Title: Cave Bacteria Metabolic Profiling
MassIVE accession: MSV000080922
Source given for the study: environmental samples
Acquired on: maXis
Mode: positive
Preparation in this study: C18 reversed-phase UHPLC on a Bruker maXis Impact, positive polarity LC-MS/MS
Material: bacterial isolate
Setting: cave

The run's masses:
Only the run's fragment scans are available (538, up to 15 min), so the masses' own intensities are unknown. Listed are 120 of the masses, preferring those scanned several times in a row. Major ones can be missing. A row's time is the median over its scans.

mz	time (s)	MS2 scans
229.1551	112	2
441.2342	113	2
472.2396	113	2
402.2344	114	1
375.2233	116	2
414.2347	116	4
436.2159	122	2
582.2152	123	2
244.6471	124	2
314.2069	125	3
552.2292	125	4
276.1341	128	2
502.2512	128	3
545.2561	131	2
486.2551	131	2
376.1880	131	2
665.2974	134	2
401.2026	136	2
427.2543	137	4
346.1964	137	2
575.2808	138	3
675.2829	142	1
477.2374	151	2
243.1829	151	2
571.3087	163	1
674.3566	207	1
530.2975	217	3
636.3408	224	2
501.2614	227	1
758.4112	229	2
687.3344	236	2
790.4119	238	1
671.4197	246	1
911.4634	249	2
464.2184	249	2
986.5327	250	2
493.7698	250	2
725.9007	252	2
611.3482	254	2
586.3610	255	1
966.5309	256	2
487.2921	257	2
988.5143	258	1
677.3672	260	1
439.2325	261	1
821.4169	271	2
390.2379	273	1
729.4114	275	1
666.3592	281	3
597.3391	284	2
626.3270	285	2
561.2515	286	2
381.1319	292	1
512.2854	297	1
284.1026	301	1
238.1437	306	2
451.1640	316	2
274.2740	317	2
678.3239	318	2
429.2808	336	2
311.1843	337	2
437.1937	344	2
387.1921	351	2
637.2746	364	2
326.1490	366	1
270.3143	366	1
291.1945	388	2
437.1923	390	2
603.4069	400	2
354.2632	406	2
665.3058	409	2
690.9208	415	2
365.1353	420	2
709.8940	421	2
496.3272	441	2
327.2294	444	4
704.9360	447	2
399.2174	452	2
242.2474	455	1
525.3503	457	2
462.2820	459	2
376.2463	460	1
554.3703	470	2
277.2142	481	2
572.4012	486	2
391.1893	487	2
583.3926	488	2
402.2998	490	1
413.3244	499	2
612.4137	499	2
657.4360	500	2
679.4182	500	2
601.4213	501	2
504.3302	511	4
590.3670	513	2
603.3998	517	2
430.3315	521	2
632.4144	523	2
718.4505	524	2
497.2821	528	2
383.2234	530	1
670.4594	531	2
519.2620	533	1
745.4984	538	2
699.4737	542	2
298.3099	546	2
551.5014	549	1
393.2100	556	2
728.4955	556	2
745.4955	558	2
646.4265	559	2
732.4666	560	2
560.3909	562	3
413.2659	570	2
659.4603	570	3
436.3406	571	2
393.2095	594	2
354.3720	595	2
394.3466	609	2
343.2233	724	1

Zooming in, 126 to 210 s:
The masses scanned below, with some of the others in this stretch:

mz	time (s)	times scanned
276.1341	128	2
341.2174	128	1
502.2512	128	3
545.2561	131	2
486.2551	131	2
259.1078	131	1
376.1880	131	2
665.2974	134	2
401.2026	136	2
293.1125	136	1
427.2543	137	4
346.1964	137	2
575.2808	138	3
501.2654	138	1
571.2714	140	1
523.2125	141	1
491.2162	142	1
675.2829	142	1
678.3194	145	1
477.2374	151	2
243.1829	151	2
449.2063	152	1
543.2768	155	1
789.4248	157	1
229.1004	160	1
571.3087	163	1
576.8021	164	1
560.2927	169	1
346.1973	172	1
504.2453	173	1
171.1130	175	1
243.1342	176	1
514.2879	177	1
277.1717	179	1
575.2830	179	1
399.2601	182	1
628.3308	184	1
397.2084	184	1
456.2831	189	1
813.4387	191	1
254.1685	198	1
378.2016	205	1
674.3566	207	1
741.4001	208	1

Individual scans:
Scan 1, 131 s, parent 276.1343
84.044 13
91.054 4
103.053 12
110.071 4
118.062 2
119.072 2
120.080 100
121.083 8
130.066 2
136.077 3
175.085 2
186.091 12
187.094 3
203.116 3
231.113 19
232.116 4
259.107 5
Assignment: [M+H]+ of C14H17N3O3; a weak lead is Cyclo(S-Phe-S-Gln), NC(=O)CCC1NC(=O)C(Cc2ccccc2)NC1=O or something close to it. Confidence 0.64. Class: Carboxylic acids and derivatives.
Peak formulas, by exact mass: m/z 84.044 C4H6NO+; m/z 91.054 C7H7+; m/z 103.053 C8H7+; m/z 120.080 C8H10N+; m/z 186.091 C12H12NO+ (loss of C2H6N2O2); m/z 231.113 C13H15N2O2+ (loss of CH3NO); m/z 259.107 C14H15N2O3+ (loss of NH3)

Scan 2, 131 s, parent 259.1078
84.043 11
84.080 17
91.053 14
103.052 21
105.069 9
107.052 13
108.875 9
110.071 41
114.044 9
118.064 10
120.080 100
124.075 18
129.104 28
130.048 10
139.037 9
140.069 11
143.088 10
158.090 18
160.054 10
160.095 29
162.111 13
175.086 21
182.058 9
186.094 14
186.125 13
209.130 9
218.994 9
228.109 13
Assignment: Appears at about the same time as scan 1, and together they fit one molecule, C14H17N3O3, as [M+H]+ there and [M+H-NH3]+ here. The ion is then C14H15N2O3+.
Peak formulas, by exact mass: m/z 84.043 C4H6NO+; m/z 84.080 C5H10N+; m/z 91.053 C7H7+; m/z 103.052 C8H7+; m/z 105.069 C8H9+; m/z 118.064 C8H8N+; m/z 120.080 C8H10N+; m/z 124.075 C7H10NO+; m/z 139.037 C7H7O3+; m/z 140.069 C7H10NO2+; m/z 175.086 C10H11N2O+ (loss of C4H4O2)

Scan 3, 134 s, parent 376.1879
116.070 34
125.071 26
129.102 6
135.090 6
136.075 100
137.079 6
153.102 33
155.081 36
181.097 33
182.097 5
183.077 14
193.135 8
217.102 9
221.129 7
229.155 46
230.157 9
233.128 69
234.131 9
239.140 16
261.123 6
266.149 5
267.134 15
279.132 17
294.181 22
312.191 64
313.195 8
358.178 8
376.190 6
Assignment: [M+H]+ of C19H25N3O5; a weak lead is Pro-Tyr-Pro, O=C(NC(Cc1ccc(O)cc1)C(=O)N1CCCC1C(=O)O)C1CCCN1 or something close to it. A better scan would help confirm this. Confidence 0.54.
Peak formulas, by exact mass: m/z 116.070 C5H10NO2+; m/z 125.071 C6H9N2O+; m/z 129.102 C6H13N2O+; m/z 135.090 C8H11N2+; m/z 136.075 C8H10NO+; m/z 153.102 C8H13N2O+; m/z 155.081 C7H11N2O2+; m/z 181.097 C9H13N2O2+; m/z 182.097 C13H12N+; m/z 183.077 C8H11N2O3+; m/z 193.135 C11H17N2O+; m/z 217.102 C17H13+; m/z 221.129 C12H17N2O2+; m/z 229.155 C11H21N2O3+; m/z 233.128 C13H17N2O2+; m/z 239.140 C12H19N2O3+; m/z 261.123 C14H17N2O3+; m/z 266.149 C13H20N3O3+; m/z 267.134 C13H19N2O4+; m/z 279.132 C14H19N2O4+ (loss of C5H7NO); m/z 294.181 C15H24N3O3+ (loss of C4H2O2); m/z 358.178 C19H24N3O4+ (loss of H2O); m/z 376.190 precursor

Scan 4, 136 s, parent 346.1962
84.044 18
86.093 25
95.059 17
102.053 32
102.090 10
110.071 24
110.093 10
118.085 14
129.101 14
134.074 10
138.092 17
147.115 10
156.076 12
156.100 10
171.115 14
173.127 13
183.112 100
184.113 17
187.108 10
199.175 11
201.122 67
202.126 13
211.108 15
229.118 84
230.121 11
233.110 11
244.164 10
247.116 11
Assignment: [M+H]+ of C15H27N3O6; a weak lead is Glu-Val-Val, CC(C)C(NC(=O)C(NC(=O)C(N)CCC(=O)O)C(C)C)C(=O)O or something close to it. Confidence 0.50.
Structure candidates for C15H27N3O6 [M+H]+, most likely first: 0.37 Glu-Val-Val, CC(C)C(NC(=O)C(NC(=O)C(N)CCC(=O)O)C(C)C)C(=O)O; 0.63 none of these
Peak formulas, by exact mass: m/z 84.044 C4H6NO+; m/z 95.059 C5H7N2+; m/z 102.090 C5H12NO+; m/z 110.071 C5H8N3+; m/z 118.085 C5H12NO2+; m/z 129.101 C6H13N2O+; m/z 138.092 C8H12NO+; m/z 147.115 C6H15N2O2+; m/z 156.076 C6H10N3O2+; m/z 171.115 C13H15+; m/z 173.127 C8H17N2O2+; m/z 183.112 C9H15N2O2+; m/z 187.108 C8H15N2O3+; m/z 201.122 C9H17N2O3+; m/z 211.108 C10H15N2O3+; m/z 229.118 C10H17N2O4+; m/z 244.164 C11H22N3O3+; m/z 247.116 C11H19O6+ (loss of C4H9N3)

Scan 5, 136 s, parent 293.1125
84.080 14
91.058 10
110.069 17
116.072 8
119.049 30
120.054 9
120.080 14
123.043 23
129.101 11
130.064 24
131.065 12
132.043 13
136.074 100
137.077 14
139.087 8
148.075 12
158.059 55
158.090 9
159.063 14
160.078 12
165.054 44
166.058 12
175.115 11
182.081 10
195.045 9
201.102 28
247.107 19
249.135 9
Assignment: Ion formula probably C14H17N2O5+. Confidence 0.60. Class: Carboxylic acids and derivatives.
Peak formulas, by exact mass: m/z 84.080 C5H10N+; m/z 116.072 C5H10NO2+; m/z 119.049 C8H7O+; m/z 120.080 C8H10N+; m/z 123.043 C7H7O2+; m/z 129.101 C6H13N2O+; m/z 130.064 C9H8N+; m/z 132.043 C8H6NO+; m/z 136.074 C8H10NO+; m/z 139.087 C7H11N2O+; m/z 148.075 C9H10NO+; m/z 158.059 C10H8NO+; m/z 165.054 C9H9O3+; m/z 182.081 C9H12NO3+; m/z 195.045 C13H7O2+; m/z 201.102 C12H13N2O+ (loss of C2H4O4); m/z 247.107 C13H15N2O3+ (loss of CH2O2)

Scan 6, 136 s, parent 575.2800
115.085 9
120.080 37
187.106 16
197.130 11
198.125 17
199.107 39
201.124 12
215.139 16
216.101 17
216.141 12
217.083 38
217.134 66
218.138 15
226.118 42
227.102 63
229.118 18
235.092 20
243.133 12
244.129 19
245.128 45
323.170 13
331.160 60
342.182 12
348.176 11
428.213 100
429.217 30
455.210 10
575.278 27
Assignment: [M+H]+ of C27H38N6O8; a weak lead is NC(=O)CCC(NC(=O)C1CCCN1C(=O)C1CCCN1C(=O)C(N)Cc1ccccc1)C(=O)NC(CO)C(=O)O or something close to it. Confidence 0.64. Class: Polypeptides. A better scan would help confirm this.
Peak formulas, by exact mass: m/z 120.080 C8H10N+; m/z 197.130 C10H17N2O2+; m/z 198.125 C9H16N3O2+; m/z 199.107 C9H15N2O3+; m/z 201.124 C9H17N2O3+; m/z 215.139 C10H19N2O3+; m/z 216.101 C13H14NO2+; m/z 216.141 C14H18NO+; m/z 217.134 C13H17N2O+; m/z 226.118 C10H16N3O3+; m/z 244.129 C10H18N3O4+; m/z 245.128 C14H17N2O2+; m/z 575.278 precursor

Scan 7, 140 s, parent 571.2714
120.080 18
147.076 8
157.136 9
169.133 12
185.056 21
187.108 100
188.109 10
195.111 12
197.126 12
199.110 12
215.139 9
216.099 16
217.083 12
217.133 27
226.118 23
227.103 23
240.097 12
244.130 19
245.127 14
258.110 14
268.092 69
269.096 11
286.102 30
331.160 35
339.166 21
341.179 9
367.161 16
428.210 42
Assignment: Ion formula probably C24H39N6O10+. A better scan would help confirm this. Confidence 0.69.
Peak formulas, by exact mass: m/z 120.080 C8H10N+; m/z 147.076 C5H11N2O3+; m/z 169.133 C9H17N2O+; m/z 187.108 C8H15N2O3+; m/z 197.126 C5H17N4O4+; m/z 215.139 C10H19N2O3+; m/z 216.099 C8H14N3O4+; m/z 217.133 C13H17N2O+; m/z 226.118 C10H16N3O3+; m/z 244.130 C10H18N3O4+

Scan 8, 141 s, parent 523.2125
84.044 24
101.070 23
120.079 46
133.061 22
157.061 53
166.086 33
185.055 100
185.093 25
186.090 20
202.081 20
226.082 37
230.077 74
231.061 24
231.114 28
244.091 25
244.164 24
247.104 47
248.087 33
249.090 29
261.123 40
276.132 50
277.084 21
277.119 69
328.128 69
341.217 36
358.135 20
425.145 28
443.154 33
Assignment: Ion C22H31N6O9+, likely [M+H]+ of C22H30N6O9; structure open. Confidence 0.88. Class: Polypeptides.
Structure candidates for C22H30N6O9 [M+H]+, most likely first: 0.20 NC(=O)CCC(NC(=O)C(CC(=O)O)NC(=O)C(N)CC(N)=O)C(=O)NC(Cc1ccccc1)C(=O)O (in silico); 0.80 none of these
Peak formulas, by exact mass: m/z 84.044 C4H6NO+; m/z 101.070 C4H9N2O+; m/z 133.061 C4H9N2O3+; m/z 157.061 C6H9N2O3+; m/z 166.086 C9H12NO2+; m/z 185.093 C8H13N2O3+; m/z 226.082 C9H12N3O4+; m/z 230.077 C8H12N3O5+; m/z 231.114 C13H15N2O2+; m/z 244.164 C11H22N3O3+; m/z 247.104 C8H15N4O5+; m/z 358.135 C13H20N5O7+

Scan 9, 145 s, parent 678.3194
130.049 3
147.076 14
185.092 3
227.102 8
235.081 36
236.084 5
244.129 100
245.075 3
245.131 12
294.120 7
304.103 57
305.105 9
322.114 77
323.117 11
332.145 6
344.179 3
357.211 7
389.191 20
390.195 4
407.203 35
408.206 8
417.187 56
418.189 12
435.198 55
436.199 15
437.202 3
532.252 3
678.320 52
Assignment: Ion formula probably C29H44N9O10+. Confidence 0.61.

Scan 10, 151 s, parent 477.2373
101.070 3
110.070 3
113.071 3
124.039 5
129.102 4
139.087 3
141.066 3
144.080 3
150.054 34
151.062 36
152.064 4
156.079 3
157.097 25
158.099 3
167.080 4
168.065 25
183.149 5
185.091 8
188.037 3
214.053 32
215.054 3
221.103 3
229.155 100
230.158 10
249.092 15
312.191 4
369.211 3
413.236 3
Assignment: Ion C20H37N4O7S+, likely [M+H]+ of C20H36N4O7S; structure open. Confidence 0.90. Class: Polypeptides.
Structure candidates for C20H36N4O7S [M+H]+, most likely first: 0.08 CCC(C)C(NC(=O)C1CCCN1C(=O)C(CCS(C)=O)NC(=O)C(N)C(C)O)C(=O)O (in silico); 0.03 CC(C)CC(NC(=O)C1CCCN1C(=O)C(CCS(C)=O)NC(=O)C(N)C(C)O)C(=O)O (in silico); 0.89 none of these
Peak formulas, by exact mass: m/z 124.039 C6H6NO2+; m/z 150.054 C8H8NO2+; m/z 151.062 C6H7N4O+; m/z 157.097 C7H13N2O2+; m/z 168.065 C8H10NO3+; m/z 183.149 C10H19N2O+; m/z 185.091 C8H13N2O3+; m/z 214.053 C9H12NO3S+; m/z 229.155 C11H21N2O3+

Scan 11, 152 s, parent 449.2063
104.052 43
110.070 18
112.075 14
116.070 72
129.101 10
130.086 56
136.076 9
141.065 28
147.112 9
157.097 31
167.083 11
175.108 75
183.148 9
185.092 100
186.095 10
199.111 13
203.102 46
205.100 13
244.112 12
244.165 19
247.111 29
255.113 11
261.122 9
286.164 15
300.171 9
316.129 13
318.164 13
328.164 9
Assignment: [M+H]+ of C18H32N4O7S; a weak lead is CSCCC(NC(=O)C(NC(=O)C(N)C(C)O)C(C)O)C(=O)N1CCCC1C(=O)O or something close to it. Confidence 0.57. Class: Carboxylic acids and derivatives.
Peak formulas, by exact mass: m/z 104.052 C4H10NS+; m/z 110.070 C5H8N3+; m/z 112.075 C6H10NO+; m/z 116.070 C5H10NO2+; m/z 129.101 C6H13N2O+; m/z 130.086 C6H12NO2+; m/z 136.076 C8H10NO+; m/z 141.065 C6H9N2O2+; m/z 147.112 C6H15N2O2+; m/z 157.097 C7H13N2O2+; m/z 167.083 C8H11N2O2+; m/z 175.108 C7H15N2O3+; m/z 183.148 C10H19N2O+; m/z 185.092 C8H13N2O3+; m/z 199.111 C14H15O+; m/z 203.102 C8H15N2O4+; m/z 244.165 C11H22N3O3+; m/z 247.111 C10H19N2O3S+; m/z 261.122 C9H17N4O5+; m/z 300.171 C17H22N3O2+

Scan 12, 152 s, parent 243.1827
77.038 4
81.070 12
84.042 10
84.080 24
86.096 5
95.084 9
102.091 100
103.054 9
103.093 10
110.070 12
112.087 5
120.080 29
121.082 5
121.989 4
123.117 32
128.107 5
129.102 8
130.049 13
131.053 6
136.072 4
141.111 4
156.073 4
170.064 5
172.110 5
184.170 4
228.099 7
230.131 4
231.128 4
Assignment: By mass alone: 86.096 C5H12N+, 84.080 C5H10N+. Candidate ion formulas, none certain: C11H23N4O2+, score 0.10.

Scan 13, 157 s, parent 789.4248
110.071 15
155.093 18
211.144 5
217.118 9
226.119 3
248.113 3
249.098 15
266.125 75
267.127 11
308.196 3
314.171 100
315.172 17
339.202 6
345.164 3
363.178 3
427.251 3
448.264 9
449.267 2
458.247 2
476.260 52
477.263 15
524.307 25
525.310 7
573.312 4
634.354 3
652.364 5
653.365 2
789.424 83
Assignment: Ion formula probably C36H57N10O10+. Confidence 0.68.
Structure candidates for C36H56N10O10 [M+H]+, most likely first: 0.08 CC(C)CC(NC(=O)C1CCCN1C(=O)C(CCC(N)=O)NC(=O)C(N)Cc1cnc[nH]1)C(=O)N1CCCC1C(=O)N1CCCC1C(=O)NC(C(=O)O)C(C)O (in silico); 0.03 CCC(C)C(NC(=O)C1CCCN1C(=O)C(CCC(N)=O)NC(=O)C(N)Cc1cnc[nH]1)C(=O)N1CCCC1C(=O)N1CCCC1C(=O)NC(C(=O)O)C(C)O (in silico); 0.89 none of these
Peak formulas, by exact mass: m/z 110.071 C5H8N3+; m/z 155.093 C6H11N4O+; m/z 211.144 C11H19N2O2+; m/z 789.424 precursor

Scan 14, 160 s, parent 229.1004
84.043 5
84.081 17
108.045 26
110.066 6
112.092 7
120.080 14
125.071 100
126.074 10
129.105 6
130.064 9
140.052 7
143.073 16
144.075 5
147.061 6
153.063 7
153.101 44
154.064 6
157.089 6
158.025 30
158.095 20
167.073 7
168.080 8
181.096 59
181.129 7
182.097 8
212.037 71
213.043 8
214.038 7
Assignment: Ion C10H17N2O2S+, likely [M+H]+ of C10H16N2O2S; structure open. A better scan would help confirm this. Confidence 0.90.
Structure candidates for C10H16N2O2S [M+H]+, most likely first: 0.47 cyclo(methionylpropyl), CSCCC1NC(=O)C2CCCN2C1=O; 0.53 none of these
Peak formulas, by exact mass: m/z 84.043 C4H6NO+; m/z 84.081 C5H10N+; m/z 108.045 C6H6NO+; m/z 120.080 C8H10N+; m/z 125.071 C6H9N2O+; m/z 130.064 C9H8N+; m/z 140.052 C7H10NS+ (loss of C3H7NO2); m/z 147.061 C5H11N2OS+ (loss of C5H6O); m/z 153.101 C8H13N2O+ (loss of C2H4OS); m/z 158.025 C6H8NO2S+ (loss of C4H9N); m/z 181.096 C9H13N2O2+ (loss of CH4S)

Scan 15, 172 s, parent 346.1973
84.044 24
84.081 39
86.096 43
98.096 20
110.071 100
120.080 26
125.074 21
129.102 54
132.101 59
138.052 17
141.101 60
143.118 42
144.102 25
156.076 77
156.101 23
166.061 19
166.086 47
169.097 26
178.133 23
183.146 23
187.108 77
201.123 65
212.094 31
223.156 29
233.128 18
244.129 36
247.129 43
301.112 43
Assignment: Ion C15H28N3O6+, likely [M+H]+ of C15H27N3O6; structure open. Confidence 0.82.
Peak formulas, by exact mass: m/z 84.044 C4H6NO+; m/z 84.081 C5H10N+; m/z 86.096 C5H12N+; m/z 98.096 C6H12N+; m/z 110.071 C5H8N3+; m/z 120.080 C8H10N+; m/z 129.102 C6H13N2O+; m/z 132.101 C6H14NO2+; m/z 141.101 C7H13N2O+; m/z 143.118 C7H15N2O+; m/z 144.102 C7H14NO2+; m/z 156.076 C6H10N3O2+; m/z 156.101 C8H14NO2+; m/z 166.061 C7H8N3O2+; m/z 166.086 C9H12NO2+; m/z 169.097 C8H13N2O2+; m/z 178.133 C10H16N3+; m/z 187.108 C8H15N2O3+; m/z 201.123 C9H17N2O3+; m/z 212.094 C10H14NO4+; m/z 223.156 C10H23O5+; m/z 233.128 C13H17N2O2+; m/z 244.129 C10H18N3O4+; m/z 247.129 C10H19N2O5+ (loss of C5H9NO)

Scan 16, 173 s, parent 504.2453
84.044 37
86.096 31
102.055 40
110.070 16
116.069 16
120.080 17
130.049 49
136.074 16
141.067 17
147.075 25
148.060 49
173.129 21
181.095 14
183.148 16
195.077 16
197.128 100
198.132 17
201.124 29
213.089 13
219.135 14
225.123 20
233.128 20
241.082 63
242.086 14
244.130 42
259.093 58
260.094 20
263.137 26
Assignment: By mass alone: 147.075 C5H11N2O3+, 116.069 C5H10NO2+, 102.055 C4H8NO2+, 86.096 C5H12N+.

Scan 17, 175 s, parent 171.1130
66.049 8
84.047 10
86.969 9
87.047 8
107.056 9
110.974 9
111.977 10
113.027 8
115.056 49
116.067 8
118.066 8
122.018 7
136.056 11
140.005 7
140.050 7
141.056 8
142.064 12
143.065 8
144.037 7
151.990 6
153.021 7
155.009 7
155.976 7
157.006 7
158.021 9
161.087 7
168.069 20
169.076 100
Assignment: Ion formula probably C8H15N2O2+. The call may need more than this one scan. Some main peaks are unassigned, so the spectrum may be mixed.

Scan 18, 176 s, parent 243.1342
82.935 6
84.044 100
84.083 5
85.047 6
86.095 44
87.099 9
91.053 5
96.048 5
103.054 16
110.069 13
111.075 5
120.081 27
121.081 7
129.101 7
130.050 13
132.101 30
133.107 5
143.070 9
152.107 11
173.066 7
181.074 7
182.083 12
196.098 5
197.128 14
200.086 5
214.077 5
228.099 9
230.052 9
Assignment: Ion C11H19N2O4+, likely [M+H]+ of C11H18N2O4; structure open. Confidence 0.84. Class: Carboxylic acids and derivatives.
Structure candidates for C11H18N2O4 [M+H]+, most likely first: 0.38 Pyroglutamylleucine, CC(C)CC(NC(=O)C1CCC(=O)N1)C(=O)O; 0.62 none of these
Peak formulas, by exact mass: m/z 84.044 C4H6NO+; m/z 86.095 C5H12N+; m/z 91.053 C7H7+; m/z 103.054 C8H7+; m/z 120.081 C8H10N+; m/z 129.101 C6H13N2O+; m/z 130.050 C5H8NO3+; m/z 132.101 C6H14NO2+; m/z 143.070 C7H11O3+; m/z 152.107 C9H14NO+ (loss of C2H5NO3); m/z 182.083 C9H12NO3+ (loss of C2H7NO); m/z 196.098 C10H14NO3+ (loss of CH5NO); m/z 197.128 C10H17N2O2+ (loss of CH2O2)

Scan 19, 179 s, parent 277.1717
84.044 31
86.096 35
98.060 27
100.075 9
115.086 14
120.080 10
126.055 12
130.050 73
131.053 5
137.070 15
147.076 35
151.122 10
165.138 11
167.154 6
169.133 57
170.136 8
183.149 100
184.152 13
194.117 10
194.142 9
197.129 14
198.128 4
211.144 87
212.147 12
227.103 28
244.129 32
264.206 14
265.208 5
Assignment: By mass alone: 115.086 C5H11N2O+, 86.096 C5H12N+.

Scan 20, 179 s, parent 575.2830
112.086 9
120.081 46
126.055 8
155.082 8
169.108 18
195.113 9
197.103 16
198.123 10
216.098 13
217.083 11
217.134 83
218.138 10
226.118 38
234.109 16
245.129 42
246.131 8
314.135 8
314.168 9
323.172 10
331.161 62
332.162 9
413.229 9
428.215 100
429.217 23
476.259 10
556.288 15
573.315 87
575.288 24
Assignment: Ion C27H39N6O8+, likely [M+H]+ of C27H38N6O8; structure open. Confidence 0.76.
Structure candidates for C27H38N6O8 [M+H]+, most likely first: 0.43 NC(=O)CCC(NC(=O)C1CCCN1C(=O)C1CCCN1C(=O)C(N)Cc1ccccc1)C(=O)NC(CO)C(=O)O; 0.57 none of these
Peak formulas, by exact mass: m/z 112.086 C5H10N3+; m/z 120.081 C8H10N+; m/z 126.055 C6H8NO2+; m/z 155.082 C7H11N2O2+; m/z 169.108 C7H13N4O+; m/z 195.113 C10H15N2O2+; m/z 198.123 C9H16N3O2+; m/z 216.098 C8H14N3O4+; m/z 217.134 C13H17N2O+; m/z 226.118 C10H16N3O3+; m/z 234.109 C8H16N3O5+; m/z 245.129 C14H17N2O2+; m/z 575.288 precursor

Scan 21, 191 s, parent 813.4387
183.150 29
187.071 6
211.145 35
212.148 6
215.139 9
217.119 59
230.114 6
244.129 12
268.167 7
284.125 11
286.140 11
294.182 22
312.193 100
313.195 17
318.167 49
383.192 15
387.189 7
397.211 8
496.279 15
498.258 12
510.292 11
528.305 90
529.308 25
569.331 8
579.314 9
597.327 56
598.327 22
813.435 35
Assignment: Ion C36H61N8O13+, likely [M+H]+ of C36H60N8O13; structure open. A better scan would help confirm this. Confidence 0.86.
Peak formulas, by exact mass: m/z 183.150 C10H19N2O+; m/z 211.145 C11H19N2O2+; m/z 215.139 C10H19N2O3+; m/z 813.435 precursor

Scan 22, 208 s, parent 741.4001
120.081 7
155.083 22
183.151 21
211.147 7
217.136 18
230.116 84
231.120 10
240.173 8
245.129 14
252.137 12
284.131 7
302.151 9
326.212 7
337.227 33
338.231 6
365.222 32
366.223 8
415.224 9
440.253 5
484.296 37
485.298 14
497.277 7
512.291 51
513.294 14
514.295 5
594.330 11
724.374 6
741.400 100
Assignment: Ion C36H53N8O9+, likely [M+H]+ of C36H52N8O9; structure open. Confidence 0.98.
Structure candidates for C36H52N8O9 [M+H]+, most likely first: 0.48 CCC(C)C(NC(=O)C1CCCN1C(=O)CNC(=O)C1CCCN1C(=O)C(N)Cc1ccccc1)C(=O)N1CCCC1C(=O)NC(CC(N)=O)C(=O)O; 0.52 none of these
Peak formulas, by exact mass: m/z 120.081 C8H10N+; m/z 155.083 C7H11N2O2+; m/z 183.151 C10H19N2O+; m/z 211.147 C16H19+; m/z 724.374 C36H50N7O9+ (loss of NH3); m/z 741.400 precursor

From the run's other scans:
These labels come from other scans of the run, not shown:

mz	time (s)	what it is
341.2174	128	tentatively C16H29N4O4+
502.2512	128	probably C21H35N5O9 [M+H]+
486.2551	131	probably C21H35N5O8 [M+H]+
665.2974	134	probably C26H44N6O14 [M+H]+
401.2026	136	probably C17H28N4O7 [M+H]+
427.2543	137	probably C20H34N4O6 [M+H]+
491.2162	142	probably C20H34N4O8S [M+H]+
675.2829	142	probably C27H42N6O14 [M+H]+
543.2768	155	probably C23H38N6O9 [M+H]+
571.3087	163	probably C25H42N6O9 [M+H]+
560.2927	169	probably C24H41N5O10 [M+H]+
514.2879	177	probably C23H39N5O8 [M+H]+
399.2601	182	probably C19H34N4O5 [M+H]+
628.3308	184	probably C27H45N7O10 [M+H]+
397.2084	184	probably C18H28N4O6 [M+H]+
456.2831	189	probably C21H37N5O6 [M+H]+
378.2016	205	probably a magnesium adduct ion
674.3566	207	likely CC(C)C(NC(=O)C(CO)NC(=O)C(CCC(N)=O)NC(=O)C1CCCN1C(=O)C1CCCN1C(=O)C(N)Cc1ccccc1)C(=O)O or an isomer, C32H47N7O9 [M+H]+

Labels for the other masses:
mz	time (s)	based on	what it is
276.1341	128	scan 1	tentatively Cyclo(S-Phe-S-Gln) or an isomer, C14H17N3O3 [M+H]+
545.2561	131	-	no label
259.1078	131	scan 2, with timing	probably [M+H-NH3]+ of the molecule that gives 276.1341 (tentatively Cyclo(S-Phe-S-Gln) or an isomer)
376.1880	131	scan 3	tentatively Pro-Tyr-Pro or an isomer, C19H25N3O5 [M+H]+
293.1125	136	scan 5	tentatively C14H17N2O5+
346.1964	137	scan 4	tentatively Glu-Val-Val or an isomer, C15H27N3O6 [M+H]+
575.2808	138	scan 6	tentatively NC(=O)CCC(NC(=O)C1CCCN1C(=O)C1CCCN1C(=O)C(N)Cc1ccccc1)C(=O)NC(CO)C(=O)O or an isomer, C27H38N6O8 [M+H]+
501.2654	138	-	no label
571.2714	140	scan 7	tentatively C24H39N6O10+
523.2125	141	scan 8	probably C22H30N6O9 [M+H]+
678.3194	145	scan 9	tentatively C29H44N9O10+
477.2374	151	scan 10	probably C20H36N4O7S [M+H]+
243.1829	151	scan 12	no label
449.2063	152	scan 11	tentatively CSCCC(NC(=O)C(NC(=O)C(N)C(C)O)C(C)O)C(=O)N1CCCC1C(=O)O or an isomer, C18H32N4O7S [M+H]+
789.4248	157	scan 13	tentatively C36H57N10O10+
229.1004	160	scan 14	probably C10H16N2O2S [M+H]+
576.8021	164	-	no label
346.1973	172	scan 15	probably C15H27N3O6 [M+H]+
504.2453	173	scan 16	no label
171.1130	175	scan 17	tentatively C8H15N2O2+ (the spectrum may be mixed)
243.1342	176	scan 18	probably C11H18N2O4 [M+H]+
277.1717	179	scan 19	no label
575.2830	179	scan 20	probably C27H38N6O8 [M+H]+
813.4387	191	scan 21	probably C36H60N8O13 [M+H]+
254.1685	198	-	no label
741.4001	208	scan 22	probably C36H52N8O9 [M+H]+

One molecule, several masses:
- At 128 s, 2 masses probably come from one molecule, tentatively Cyclo(S-Phe-S-Gln) or an isomer (C14H17N3O3): 276.1341 [M+H]+ and 259.1078 [M+H-NH3]+.